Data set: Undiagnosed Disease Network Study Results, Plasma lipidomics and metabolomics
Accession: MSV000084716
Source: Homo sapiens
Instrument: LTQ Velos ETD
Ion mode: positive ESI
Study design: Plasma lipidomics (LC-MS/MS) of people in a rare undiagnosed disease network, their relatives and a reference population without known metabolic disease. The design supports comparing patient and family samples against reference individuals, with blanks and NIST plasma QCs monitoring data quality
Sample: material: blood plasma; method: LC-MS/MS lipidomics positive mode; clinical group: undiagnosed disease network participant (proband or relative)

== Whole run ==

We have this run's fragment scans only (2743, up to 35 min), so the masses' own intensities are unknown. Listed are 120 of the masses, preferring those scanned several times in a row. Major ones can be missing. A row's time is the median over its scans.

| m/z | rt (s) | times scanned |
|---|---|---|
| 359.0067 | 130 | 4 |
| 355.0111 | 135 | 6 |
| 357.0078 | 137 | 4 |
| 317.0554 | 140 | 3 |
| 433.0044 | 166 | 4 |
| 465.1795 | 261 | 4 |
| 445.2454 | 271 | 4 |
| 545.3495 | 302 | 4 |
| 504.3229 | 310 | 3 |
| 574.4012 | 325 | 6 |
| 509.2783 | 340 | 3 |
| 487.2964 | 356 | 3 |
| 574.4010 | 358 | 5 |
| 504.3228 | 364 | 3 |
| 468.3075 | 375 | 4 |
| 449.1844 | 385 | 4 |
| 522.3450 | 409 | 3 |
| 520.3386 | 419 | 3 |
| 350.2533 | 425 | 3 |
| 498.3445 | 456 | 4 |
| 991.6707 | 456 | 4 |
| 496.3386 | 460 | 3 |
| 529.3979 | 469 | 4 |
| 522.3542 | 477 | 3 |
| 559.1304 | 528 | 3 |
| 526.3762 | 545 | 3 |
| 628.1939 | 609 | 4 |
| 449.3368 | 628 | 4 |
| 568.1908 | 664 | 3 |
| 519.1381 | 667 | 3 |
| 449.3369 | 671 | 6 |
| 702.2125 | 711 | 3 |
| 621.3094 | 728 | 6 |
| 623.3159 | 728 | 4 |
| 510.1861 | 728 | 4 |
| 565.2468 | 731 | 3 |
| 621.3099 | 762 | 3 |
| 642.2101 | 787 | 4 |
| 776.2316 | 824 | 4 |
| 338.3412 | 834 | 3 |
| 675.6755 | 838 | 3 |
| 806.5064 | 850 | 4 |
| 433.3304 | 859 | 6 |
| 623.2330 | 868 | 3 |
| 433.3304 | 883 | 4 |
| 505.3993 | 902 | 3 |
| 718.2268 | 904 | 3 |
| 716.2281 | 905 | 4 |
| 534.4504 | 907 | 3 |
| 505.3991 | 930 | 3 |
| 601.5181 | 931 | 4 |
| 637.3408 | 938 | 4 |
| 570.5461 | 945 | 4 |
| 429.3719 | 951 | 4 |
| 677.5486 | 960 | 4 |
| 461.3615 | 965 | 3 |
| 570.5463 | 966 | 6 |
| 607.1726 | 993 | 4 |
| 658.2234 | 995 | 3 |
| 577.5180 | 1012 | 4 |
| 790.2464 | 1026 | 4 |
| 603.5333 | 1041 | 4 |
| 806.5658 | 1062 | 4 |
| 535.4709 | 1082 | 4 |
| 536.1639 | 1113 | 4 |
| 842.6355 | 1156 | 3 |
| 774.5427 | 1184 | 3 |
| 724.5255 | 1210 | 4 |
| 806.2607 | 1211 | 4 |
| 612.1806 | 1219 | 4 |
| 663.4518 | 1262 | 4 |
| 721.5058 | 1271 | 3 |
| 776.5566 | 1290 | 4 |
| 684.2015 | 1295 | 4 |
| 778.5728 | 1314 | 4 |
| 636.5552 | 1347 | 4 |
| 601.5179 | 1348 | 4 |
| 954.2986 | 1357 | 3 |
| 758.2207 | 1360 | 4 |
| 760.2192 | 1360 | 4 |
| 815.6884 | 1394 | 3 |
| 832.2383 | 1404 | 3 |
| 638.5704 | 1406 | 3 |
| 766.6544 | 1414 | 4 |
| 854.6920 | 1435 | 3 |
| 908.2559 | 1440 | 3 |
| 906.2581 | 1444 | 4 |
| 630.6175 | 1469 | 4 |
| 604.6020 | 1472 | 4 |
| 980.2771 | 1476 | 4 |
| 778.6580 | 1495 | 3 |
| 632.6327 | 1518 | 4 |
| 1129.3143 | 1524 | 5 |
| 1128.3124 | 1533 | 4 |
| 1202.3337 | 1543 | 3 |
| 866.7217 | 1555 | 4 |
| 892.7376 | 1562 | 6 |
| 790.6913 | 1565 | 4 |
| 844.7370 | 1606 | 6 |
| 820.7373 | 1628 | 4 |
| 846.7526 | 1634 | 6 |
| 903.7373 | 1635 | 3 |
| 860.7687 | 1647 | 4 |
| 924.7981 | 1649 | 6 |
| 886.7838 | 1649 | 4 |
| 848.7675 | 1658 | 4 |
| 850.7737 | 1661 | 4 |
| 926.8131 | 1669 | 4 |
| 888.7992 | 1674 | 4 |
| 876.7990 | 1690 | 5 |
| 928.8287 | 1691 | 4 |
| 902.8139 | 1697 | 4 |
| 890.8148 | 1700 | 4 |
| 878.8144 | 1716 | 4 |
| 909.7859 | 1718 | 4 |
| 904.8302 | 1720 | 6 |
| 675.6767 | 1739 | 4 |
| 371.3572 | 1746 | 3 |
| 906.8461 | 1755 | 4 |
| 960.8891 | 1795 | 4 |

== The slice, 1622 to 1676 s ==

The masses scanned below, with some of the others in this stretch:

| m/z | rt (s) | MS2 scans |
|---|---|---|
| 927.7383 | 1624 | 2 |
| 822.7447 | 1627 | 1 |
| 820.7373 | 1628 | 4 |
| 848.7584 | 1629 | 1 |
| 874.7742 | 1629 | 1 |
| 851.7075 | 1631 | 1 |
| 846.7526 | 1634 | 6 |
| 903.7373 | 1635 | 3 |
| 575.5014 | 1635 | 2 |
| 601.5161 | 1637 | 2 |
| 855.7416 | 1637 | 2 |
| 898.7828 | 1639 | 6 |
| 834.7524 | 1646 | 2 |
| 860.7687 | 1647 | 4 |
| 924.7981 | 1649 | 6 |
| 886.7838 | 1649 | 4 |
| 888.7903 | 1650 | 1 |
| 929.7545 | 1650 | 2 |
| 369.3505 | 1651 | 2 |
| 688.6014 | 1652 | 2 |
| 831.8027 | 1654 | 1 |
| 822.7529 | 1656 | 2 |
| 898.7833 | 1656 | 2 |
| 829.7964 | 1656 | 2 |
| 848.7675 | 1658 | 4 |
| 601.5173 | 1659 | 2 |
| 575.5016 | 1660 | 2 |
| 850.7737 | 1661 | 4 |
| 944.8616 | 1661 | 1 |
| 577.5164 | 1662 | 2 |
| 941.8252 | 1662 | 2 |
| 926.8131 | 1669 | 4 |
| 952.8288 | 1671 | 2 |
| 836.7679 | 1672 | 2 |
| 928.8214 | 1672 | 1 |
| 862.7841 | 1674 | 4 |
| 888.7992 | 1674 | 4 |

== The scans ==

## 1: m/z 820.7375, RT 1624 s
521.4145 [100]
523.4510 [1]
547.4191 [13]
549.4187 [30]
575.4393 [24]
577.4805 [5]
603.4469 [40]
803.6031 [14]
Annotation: Composition C51H98NO6+; not identified further. This scan alone may not settle the call. Much of the strong signal is not assigned to this ion.

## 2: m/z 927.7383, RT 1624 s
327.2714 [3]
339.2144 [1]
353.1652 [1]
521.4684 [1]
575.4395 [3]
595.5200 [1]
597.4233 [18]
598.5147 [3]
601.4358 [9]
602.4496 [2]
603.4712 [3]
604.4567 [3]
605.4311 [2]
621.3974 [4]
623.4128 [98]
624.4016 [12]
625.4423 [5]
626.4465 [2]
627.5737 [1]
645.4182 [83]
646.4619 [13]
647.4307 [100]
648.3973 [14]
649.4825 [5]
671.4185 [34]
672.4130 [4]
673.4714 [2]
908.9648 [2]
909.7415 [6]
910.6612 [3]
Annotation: Composition C59H100NaO6+; not identified further. This scan alone may not settle the call.

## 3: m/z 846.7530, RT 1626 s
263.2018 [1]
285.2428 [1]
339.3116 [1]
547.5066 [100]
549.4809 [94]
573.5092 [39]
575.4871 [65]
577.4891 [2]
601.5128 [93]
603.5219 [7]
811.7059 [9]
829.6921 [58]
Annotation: Tentative composition C53H100NO6+. This scan alone may not settle the call. Much of the strong signal is not assigned to this ion.

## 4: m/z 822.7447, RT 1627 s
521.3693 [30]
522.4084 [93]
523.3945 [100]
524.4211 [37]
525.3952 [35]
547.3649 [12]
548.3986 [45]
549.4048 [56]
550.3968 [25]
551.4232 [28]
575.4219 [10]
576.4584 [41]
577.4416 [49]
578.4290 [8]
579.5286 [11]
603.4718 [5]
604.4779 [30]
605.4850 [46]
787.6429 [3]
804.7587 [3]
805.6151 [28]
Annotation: Tentative composition C51H98NO6+. The selected precursor is its M+2 isotope peak.

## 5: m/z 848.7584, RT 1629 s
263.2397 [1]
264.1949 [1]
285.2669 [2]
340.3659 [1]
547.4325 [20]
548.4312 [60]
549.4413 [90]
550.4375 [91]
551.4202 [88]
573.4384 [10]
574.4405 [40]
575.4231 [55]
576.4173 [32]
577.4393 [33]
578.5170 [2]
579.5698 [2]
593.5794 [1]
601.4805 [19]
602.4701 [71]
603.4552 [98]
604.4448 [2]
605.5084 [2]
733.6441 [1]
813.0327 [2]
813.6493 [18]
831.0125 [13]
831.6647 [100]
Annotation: Tentative composition C53H100NO6+. The selected precursor is its M+2 isotope peak.

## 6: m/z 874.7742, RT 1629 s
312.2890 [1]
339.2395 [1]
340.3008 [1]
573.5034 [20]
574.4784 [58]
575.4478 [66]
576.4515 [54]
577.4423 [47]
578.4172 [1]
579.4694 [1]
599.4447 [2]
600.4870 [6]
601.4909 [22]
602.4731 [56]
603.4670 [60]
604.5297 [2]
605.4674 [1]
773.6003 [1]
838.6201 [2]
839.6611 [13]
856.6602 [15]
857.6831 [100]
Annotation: Tentative composition C55H102NO6+. The selected precursor is its M+2 isotope peak.

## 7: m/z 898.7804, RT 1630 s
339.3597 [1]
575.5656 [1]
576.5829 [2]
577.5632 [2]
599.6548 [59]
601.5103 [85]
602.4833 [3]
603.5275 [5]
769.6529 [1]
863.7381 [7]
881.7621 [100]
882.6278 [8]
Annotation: Likely formula C57H100O6 ([M+NH4]+, ion C57H104NO6+).

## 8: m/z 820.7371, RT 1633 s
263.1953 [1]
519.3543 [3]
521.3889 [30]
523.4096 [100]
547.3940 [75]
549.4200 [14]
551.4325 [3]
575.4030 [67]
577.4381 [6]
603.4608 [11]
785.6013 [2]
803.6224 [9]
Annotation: Tentative composition C51H98NO6+. Much of the strong signal is not assigned to this ion.

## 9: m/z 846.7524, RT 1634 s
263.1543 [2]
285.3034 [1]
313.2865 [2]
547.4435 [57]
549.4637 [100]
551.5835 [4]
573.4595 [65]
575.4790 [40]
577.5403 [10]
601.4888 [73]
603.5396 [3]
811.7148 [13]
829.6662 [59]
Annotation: Tentative composition C53H100NO6+. Much of the strong signal is not assigned to this ion.

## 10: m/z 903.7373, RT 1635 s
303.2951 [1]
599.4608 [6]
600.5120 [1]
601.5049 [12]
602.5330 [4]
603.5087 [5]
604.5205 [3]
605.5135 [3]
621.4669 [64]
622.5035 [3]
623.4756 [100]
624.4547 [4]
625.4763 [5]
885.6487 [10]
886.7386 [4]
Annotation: Appears at about the same time as scan 7, and together they fit one molecule, C57H100O6, as [M+NH4]+ there and [M+Na]+ here. The ion is then C57H100NaO6+.

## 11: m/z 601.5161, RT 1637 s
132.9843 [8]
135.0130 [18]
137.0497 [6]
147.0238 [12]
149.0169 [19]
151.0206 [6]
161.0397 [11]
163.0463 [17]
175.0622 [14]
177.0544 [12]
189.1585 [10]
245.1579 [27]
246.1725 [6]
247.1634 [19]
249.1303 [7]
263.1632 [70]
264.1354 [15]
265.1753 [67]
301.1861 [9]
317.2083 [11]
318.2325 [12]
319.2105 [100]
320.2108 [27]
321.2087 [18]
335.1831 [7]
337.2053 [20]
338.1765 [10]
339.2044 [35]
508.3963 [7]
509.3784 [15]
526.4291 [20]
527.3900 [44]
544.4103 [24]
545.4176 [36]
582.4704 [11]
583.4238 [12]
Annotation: Tentative composition C39H69O4+. This scan alone may not settle the call. Much of the strong signal is not assigned to this ion.

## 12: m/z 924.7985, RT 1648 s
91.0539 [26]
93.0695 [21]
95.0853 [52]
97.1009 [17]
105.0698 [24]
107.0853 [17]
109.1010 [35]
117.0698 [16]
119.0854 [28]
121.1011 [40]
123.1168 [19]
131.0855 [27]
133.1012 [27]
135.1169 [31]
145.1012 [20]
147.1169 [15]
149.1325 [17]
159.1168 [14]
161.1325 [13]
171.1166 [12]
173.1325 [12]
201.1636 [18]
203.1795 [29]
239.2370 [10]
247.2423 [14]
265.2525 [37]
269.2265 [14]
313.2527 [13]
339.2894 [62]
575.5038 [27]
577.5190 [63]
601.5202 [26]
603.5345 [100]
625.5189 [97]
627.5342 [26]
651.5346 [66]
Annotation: Level 3: TG 56:6 | C59H102O6 | [M+NH4]+. Only the total of carbons and double bonds is known.
Fragment ions: 91.0539 = C7H7+; 93.0695 = C7H9+; 95.0853 = C7H11+; 97.1009 = C7H13+; 105.0698 = C8H9+; 107.0853 = C8H11+; 109.1010 = C8H13+; 117.0698 = C9H9+; 119.0854 = C9H11+; 121.1011 = C9H13+; 123.1168 = C9H15+; 131.0855 = C10H11+; 133.1012 = C10H13+; 135.1169 = C10H15+; 145.1012 = C11H13+; 147.1169 = C11H15+; 149.1325 = C11H17+; 159.1168 = C12H15+; 161.1325 = C12H17+; 171.1166 = C13H15+; 173.1325 = C13H17+; 201.1636 = C15H21+; 203.1795 = C15H23+; 239.2370 = C16H31O+; 247.2423 = C18H31+; 265.2525 = C18H33O+; 269.2265 = C20H29+; 313.2527 = C22H33O+; 339.2894 = C21H39O3+; 575.5038 = C37H67O4+; 577.5190 = C37H69O4+; 601.5202 = C39H69O4+; 603.5345 = C39H71O4+; 625.5189 = C41H69O4+; 627.5342 = C41H71O4+; 651.5346 = C43H71O4+

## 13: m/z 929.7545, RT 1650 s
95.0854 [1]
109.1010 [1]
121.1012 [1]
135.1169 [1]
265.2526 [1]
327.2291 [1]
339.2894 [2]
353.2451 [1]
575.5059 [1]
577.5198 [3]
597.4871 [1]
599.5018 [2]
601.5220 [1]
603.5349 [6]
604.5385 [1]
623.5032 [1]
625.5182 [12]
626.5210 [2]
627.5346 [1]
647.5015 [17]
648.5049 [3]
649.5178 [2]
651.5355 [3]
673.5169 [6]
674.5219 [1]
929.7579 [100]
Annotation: Elutes with scan 12, and together they fit one molecule, C59H102O6, as [M+NH4]+ there and [M+Na]+ here. So this ion is probably C59H102NaO6+.
Fragment ions: 95.0854 = C7H11+; 109.1010 = C8H13+; 121.1012 = C9H13+; 135.1169 = C10H15+; 265.2526 = C18H33O+; 327.2291 = C20H32NaO2+; 339.2894 = C21H39O3+; 353.2451 = C22H34NaO2+; 577.5198 = C37H69O4+; 603.5349 = C39H71O4+; 651.5355 = C43H71O4+; 673.5169 = C43H70NaO4+; 929.7579 = C59H102NaO6+ (precursor)

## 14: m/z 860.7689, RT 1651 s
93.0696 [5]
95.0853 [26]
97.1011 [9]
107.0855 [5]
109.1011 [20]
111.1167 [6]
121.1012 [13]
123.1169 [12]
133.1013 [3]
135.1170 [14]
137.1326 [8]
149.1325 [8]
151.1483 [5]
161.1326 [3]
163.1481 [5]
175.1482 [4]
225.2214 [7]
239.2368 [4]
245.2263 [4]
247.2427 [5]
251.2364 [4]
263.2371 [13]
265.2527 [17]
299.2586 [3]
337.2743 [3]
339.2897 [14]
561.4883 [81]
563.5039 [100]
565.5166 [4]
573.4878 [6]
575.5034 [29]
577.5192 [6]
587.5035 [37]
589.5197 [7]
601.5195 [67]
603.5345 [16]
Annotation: triacylglycerol; TG 51:3; C54H98O6; [M+NH4]+. Only the total of carbons and double bonds is known.
Fragment ions: 93.0696 = C7H9+; 95.0853 = C7H11+; 97.1011 = C7H13+; 107.0855 = C8H11+; 109.1011 = C8H13+; 111.1167 = C8H15+; 121.1012 = C9H13+; 123.1169 = C9H15+; 135.1170 = C10H15+; 137.1326 = C10H17+; 149.1325 = C11H17+; 151.1483 = C11H19+; 163.1481 = C12H19+; 225.2214 = C15H29O+; 239.2368 = C16H31O+; 247.2427 = C18H31+; 263.2371 = C18H31O+; 265.2527 = C18H33O+; 339.2897 = C21H39O3+; 561.4883 = C36H65O4+; 563.5039 = C36H67O4+; 573.4878 = C37H65O4+; 575.5034 = C37H67O4+; 577.5192 = C37H69O4+; 587.5035 = C38H67O4+; 589.5197 = C38H69O4+; 601.5195 = C39H69O4+; 603.5345 = C39H71O4+

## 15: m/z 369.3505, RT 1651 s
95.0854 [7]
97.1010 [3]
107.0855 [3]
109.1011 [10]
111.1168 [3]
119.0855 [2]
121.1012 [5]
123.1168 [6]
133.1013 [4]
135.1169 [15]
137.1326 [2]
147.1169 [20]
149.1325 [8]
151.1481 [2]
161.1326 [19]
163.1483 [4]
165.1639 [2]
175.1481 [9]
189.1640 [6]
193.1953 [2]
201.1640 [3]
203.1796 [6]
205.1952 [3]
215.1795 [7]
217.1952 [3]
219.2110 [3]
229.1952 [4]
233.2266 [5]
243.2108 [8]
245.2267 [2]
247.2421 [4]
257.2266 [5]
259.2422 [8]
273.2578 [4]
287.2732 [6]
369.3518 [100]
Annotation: Composition C27H45+; not identified further. (p = 1.00).
Fragment ions: 95.0854 = C7H11+; 97.1010 = C7H13+; 107.0855 = C8H11+; 109.1011 = C8H13+; 111.1168 = C8H15+; 119.0855 = C9H11+; 121.1012 = C9H13+; 123.1168 = C9H15+; 133.1013 = C10H13+; 135.1169 = C10H15+; 137.1326 = C10H17+; 147.1169 = C11H15+; 149.1325 = C11H17+; 151.1481 = C11H19+; 161.1326 = C12H17+; 163.1483 = C12H19+; 165.1639 = C12H21+; 175.1481 = C13H19+; 189.1640 = C14H21+; 193.1953 = C14H25+; 201.1640 = C15H21+; 203.1796 = C15H23+; 205.1952 = C15H25+; 215.1795 = C16H23+; 217.1952 = C16H25+; 219.2110 = C16H27+; 229.1952 = C17H25+; 233.2266 = C17H29+; 243.2108 = C18H27+; 245.2267 = C18H29+; 247.2421 = C18H31+; 257.2266 = C19H29+; 259.2422 = C19H31+; 273.2578 = C20H33+ (C7H12 lost); 287.2732 = C21H35+ (C6H10 lost); 369.3518 = C27H45+ (precursor)

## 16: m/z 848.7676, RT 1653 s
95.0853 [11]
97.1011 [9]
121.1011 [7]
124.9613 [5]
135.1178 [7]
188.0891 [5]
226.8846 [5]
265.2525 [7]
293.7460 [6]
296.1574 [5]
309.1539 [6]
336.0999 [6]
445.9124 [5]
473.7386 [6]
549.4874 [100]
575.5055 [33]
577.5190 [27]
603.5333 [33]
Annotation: triacylglycerol; TG 50:2; C53H98O6; [M+NH4]+. Sum composition; the individual chains are not resolved.
Fragment ions: 95.0853 = C7H11+; 97.1011 = C7H13+; 121.1011 = C9H13+; 135.1178 = C10H15+; 265.2525 = C18H33O+; 549.4874 = C35H65O4+; 575.5055 = C37H67O4+; 577.5190 = C37H69O4+; 603.5333 = C39H71O4+

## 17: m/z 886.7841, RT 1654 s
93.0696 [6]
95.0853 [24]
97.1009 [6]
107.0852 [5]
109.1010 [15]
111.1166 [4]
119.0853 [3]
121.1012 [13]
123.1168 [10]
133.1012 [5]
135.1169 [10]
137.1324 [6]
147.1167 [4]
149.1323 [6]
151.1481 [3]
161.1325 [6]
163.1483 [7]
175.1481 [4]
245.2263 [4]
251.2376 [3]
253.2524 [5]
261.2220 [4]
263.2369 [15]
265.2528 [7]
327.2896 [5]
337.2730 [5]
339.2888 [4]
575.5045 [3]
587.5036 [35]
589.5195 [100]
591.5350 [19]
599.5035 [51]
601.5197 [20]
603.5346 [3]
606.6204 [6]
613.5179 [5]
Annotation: [M+NH4]+ of TG 53:4, C56H100O6 (rule-based lipid annotation).
Fragment ions: 93.0696 = C7H9+; 95.0853 = C7H11+; 97.1009 = C7H13+; 107.0852 = C8H11+; 109.1010 = C8H13+; 121.1012 = C9H13+; 123.1168 = C9H15+; 133.1012 = C10H13+; 135.1169 = C10H15+; 137.1324 = C10H17+; 147.1167 = C11H15+; 149.1323 = C11H17+; 161.1325 = C12H17+; 163.1483 = C12H19+; 175.1481 = C13H19+; 245.2263 = C18H29+; 253.2524 = C17H33O+; 261.2220 = C18H29O+; 263.2369 = C18H31O+; 265.2528 = C18H33O+; 327.2896 = C20H39O3+; 337.2730 = C21H37O3+; 339.2888 = C21H39O3+; 587.5036 = C38H67O4+; 589.5195 = C38H69O4+; 591.5350 = C38H71O4+; 599.5035 = C39H67O4+; 601.5197 = C39H69O4+; 606.6204 = C40H80NO2+; 613.5179 = C40H69O4+

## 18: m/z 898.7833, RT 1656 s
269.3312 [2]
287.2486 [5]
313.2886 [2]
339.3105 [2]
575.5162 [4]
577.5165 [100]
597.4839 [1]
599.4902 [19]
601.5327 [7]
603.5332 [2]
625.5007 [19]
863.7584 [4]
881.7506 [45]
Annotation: Likely formula C57H100O6 ([M+NH4]+, ion C57H104NO6+). (p = 0.96).
Fragment ions: 577.5165 = C37H69O4+; 599.4902 = C38H65NO4+•

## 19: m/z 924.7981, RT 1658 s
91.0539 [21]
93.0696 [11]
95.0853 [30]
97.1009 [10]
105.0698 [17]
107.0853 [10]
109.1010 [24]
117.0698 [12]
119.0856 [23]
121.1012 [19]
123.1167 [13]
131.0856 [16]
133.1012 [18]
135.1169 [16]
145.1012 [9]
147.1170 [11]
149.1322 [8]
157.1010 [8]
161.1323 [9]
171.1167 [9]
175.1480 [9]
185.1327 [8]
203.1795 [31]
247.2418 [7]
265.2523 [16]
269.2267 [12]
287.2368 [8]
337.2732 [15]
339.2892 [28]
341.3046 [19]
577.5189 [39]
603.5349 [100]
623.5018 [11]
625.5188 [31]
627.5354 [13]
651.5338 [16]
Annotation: [M+NH4]+ of TG 56:6, C59H102O6 (rule-based lipid annotation). Sum composition; the individual chains are not resolved.
Fragment ions: 91.0539 = C7H7+; 93.0696 = C7H9+; 95.0853 = C7H11+; 97.1009 = C7H13+; 105.0698 = C8H9+; 107.0853 = C8H11+; 109.1010 = C8H13+; 117.0698 = C9H9+; 119.0856 = C9H11+; 121.1012 = C9H13+; 123.1167 = C9H15+; 131.0856 = C10H11+; 133.1012 = C10H13+; 135.1169 = C10H15+; 145.1012 = C11H13+; 147.1170 = C11H15+; 149.1322 = C11H17+; 157.1010 = C12H13+; 161.1323 = C12H17+; 171.1167 = C13H15+; 175.1480 = C13H19+; 185.1327 = C14H17+; 203.1795 = C15H23+; 247.2418 = C18H31+; 265.2523 = C18H33O+; 269.2267 = C20H29+; 287.2368 = C20H31O+; 337.2732 = C21H37O3+; 339.2892 = C21H39O3+; 341.3046 = C21H41O3+; 577.5189 = C37H69O4+; 603.5349 = C39H71O4+; 623.5018 = C41H67O4+; 625.5188 = C41H69O4+; 627.5354 = C41H71O4+; 651.5338 = C43H71O4+

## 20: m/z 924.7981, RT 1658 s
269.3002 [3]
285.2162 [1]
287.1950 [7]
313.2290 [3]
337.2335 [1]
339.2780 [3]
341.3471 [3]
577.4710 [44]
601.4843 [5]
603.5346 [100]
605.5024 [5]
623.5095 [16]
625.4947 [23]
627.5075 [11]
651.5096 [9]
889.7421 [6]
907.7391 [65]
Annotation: Composition C59H106NO6+; not identified further. (p = 1.00).
Fragment ions: 577.4710 = C35H63NO5+•; 601.4843 = C38H65O5+; 603.5346 = C39H71O4+; 623.5095 = C37H69NO6+•

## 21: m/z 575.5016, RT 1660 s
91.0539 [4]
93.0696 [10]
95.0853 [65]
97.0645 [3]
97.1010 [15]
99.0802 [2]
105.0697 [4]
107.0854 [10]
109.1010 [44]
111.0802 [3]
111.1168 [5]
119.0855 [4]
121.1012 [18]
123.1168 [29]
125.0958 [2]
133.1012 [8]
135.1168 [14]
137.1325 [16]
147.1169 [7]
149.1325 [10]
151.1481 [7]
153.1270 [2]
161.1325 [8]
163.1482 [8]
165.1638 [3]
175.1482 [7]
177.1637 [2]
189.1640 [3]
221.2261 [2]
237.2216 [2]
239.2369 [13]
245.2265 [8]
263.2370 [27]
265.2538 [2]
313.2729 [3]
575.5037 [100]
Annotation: Composition C37H67O4+; not identified further. (p = 0.99).
Fragment ions: 91.0539 = C7H7+; 93.0696 = C7H9+; 95.0853 = C7H11+; 97.0645 = C6H9O+; 97.1010 = C7H13+; 105.0697 = C8H9+; 107.0854 = C8H11+; 109.1010 = C8H13+; 111.0802 = C7H11O+; 111.1168 = C8H15+; 119.0855 = C9H11+; 121.1012 = C9H13+; 123.1168 = C9H15+; 133.1012 = C10H13+; 135.1168 = C10H15+; 137.1325 = C10H17+; 147.1169 = C11H15+; 149.1325 = C11H17+; 151.1481 = C11H19+; 161.1325 = C12H17+; 163.1482 = C12H19+; 165.1638 = C12H21+; 175.1482 = C13H19+; 189.1640 = C14H21+; 239.2369 = C16H31O+; 245.2265 = C18H29+; 263.2370 = C18H31O+; 313.2729 = C19H37O3+; 575.5037 = C37H67O4+ (precursor)

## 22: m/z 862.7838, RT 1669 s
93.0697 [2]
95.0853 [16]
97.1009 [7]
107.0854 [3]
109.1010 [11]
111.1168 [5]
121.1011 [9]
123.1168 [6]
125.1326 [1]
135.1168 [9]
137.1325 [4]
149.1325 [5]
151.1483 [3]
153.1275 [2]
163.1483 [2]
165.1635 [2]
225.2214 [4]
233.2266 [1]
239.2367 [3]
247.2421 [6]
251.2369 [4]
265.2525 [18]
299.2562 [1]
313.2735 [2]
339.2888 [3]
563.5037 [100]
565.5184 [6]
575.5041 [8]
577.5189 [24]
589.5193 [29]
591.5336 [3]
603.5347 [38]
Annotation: [M+NH4]+ of TG 51:2, C54H100O6 (rule-based lipid annotation).
Fragment ions: 95.0853 = C7H11+; 97.1009 = C7H13+; 109.1010 = C8H13+; 111.1168 = C8H15+; 121.1011 = C9H13+; 123.1168 = C9H15+; 135.1168 = C10H15+; 149.1325 = C11H17+; 225.2214 = C15H29O+; 247.2421 = C18H31+; 265.2525 = C18H33O+; 563.5037 = C36H67O4+; 565.5184 = C36H69O4+; 575.5041 = C37H67O4+; 577.5189 = C37H69O4+; 589.5193 = C38H69O4+; 603.5347 = C39H71O4+

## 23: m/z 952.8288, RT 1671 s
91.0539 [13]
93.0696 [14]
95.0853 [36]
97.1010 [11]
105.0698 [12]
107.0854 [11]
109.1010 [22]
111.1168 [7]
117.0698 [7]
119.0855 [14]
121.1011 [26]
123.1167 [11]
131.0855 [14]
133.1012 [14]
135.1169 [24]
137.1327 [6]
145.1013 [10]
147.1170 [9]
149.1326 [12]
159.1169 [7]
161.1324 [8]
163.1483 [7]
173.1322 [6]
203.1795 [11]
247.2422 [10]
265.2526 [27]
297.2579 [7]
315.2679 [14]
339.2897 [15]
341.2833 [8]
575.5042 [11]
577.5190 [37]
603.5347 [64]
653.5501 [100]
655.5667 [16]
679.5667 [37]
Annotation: Level 3: TG 58:6 | C61H106O6 | [M+NH4]+. Only the total of carbons and double bonds is known.
Fragment ions: 91.0539 = C7H7+; 93.0696 = C7H9+; 95.0853 = C7H11+; 97.1010 = C7H13+; 105.0698 = C8H9+; 107.0854 = C8H11+; 109.1010 = C8H13+; 111.1168 = C8H15+; 117.0698 = C9H9+; 119.0855 = C9H11+; 121.1011 = C9H13+; 123.1167 = C9H15+; 131.0855 = C10H11+; 133.1012 = C10H13+; 135.1169 = C10H15+; 137.1327 = C10H17+; 145.1013 = C11H13+; 147.1170 = C11H15+; 149.1326 = C11H17+; 159.1169 = C12H15+; 161.1324 = C12H17+; 163.1483 = C12H19+; 173.1322 = C13H17+; 203.1795 = C15H23+; 247.2422 = C18H31+; 265.2526 = C18H33O+; 297.2579 = C22H33+; 315.2679 = C22H35O+; 339.2897 = C21H39O3+; 341.2833 = C24H37O+; 575.5042 = C37H67O4+; 577.5190 = C37H69O4+; 603.5347 = C39H71O4+; 653.5501 = C43H73O4+; 655.5667 = C43H75O4+; 679.5667 = C45H75O4+

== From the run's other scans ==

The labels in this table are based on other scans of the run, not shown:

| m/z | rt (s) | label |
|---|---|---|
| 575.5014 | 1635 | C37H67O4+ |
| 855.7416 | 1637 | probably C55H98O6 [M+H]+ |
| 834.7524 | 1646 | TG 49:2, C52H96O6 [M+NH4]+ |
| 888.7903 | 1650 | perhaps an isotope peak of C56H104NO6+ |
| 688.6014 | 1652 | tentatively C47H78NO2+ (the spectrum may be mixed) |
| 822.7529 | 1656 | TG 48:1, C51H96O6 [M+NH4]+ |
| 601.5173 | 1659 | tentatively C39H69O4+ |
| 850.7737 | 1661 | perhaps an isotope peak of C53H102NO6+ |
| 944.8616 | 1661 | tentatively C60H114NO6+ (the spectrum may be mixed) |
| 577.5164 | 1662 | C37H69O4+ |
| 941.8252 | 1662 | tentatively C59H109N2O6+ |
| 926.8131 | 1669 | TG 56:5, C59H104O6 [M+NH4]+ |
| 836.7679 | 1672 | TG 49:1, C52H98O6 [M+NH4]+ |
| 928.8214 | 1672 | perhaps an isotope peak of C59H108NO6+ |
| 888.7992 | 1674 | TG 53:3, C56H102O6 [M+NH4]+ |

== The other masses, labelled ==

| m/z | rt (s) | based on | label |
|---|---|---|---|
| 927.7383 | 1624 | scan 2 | probably C59H100NaO6+ |
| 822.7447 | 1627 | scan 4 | perhaps an isotope peak of C51H98NO6+ |
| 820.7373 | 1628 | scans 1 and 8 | probably C51H98NO6+ (the spectrum may be mixed) |
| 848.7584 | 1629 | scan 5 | perhaps an isotope peak of C53H100NO6+ |
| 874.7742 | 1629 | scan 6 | perhaps an isotope peak of C55H102NO6+ |
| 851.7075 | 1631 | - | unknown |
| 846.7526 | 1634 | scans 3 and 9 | tentatively C53H100NO6+ (the spectrum may be mixed) |
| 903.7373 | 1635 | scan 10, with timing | probably [M+Na]+ of the molecule that gives 898.7828 (C57H100O6) |
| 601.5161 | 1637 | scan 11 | tentatively C39H69O4+ (the spectrum may be mixed) |
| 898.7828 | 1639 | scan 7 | probably C57H100O6 [M+NH4]+ |
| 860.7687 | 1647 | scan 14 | TG 51:3, C54H98O6 [M+NH4]+ |
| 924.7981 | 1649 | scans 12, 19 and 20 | TG 56:6, C59H102O6 [M+NH4]+ |
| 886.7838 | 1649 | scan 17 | TG 53:4, C56H100O6 [M+NH4]+ |
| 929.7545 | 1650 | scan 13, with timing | probably [M+Na]+ of the molecule that gives 924.7981 (TG 56:6) |
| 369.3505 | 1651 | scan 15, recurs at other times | C27H45+ (perhaps background, or a peak's tail) |
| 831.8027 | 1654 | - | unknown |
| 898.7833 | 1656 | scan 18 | probably C57H100O6 [M+NH4]+ |
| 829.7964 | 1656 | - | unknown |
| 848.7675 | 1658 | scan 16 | TG 50:2, C53H98O6 [M+NH4]+ |
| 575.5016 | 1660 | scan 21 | C37H67O4+ |
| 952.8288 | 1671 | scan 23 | TG 58:6, C61H106O6 [M+NH4]+ |
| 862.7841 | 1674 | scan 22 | TG 51:2, C54H100O6 [M+NH4]+ |

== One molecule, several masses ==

- At 1639 s, 2 masses probably come from one molecule, C57H100O6: 898.7828 [M+NH4]+ and 903.7373 [M+Na]+.
- At 1649 s, 2 masses probably come from one molecule, TG 56:6 (C59H102O6): 924.7981 [M+NH4]+ and 929.7545 [M+Na]+.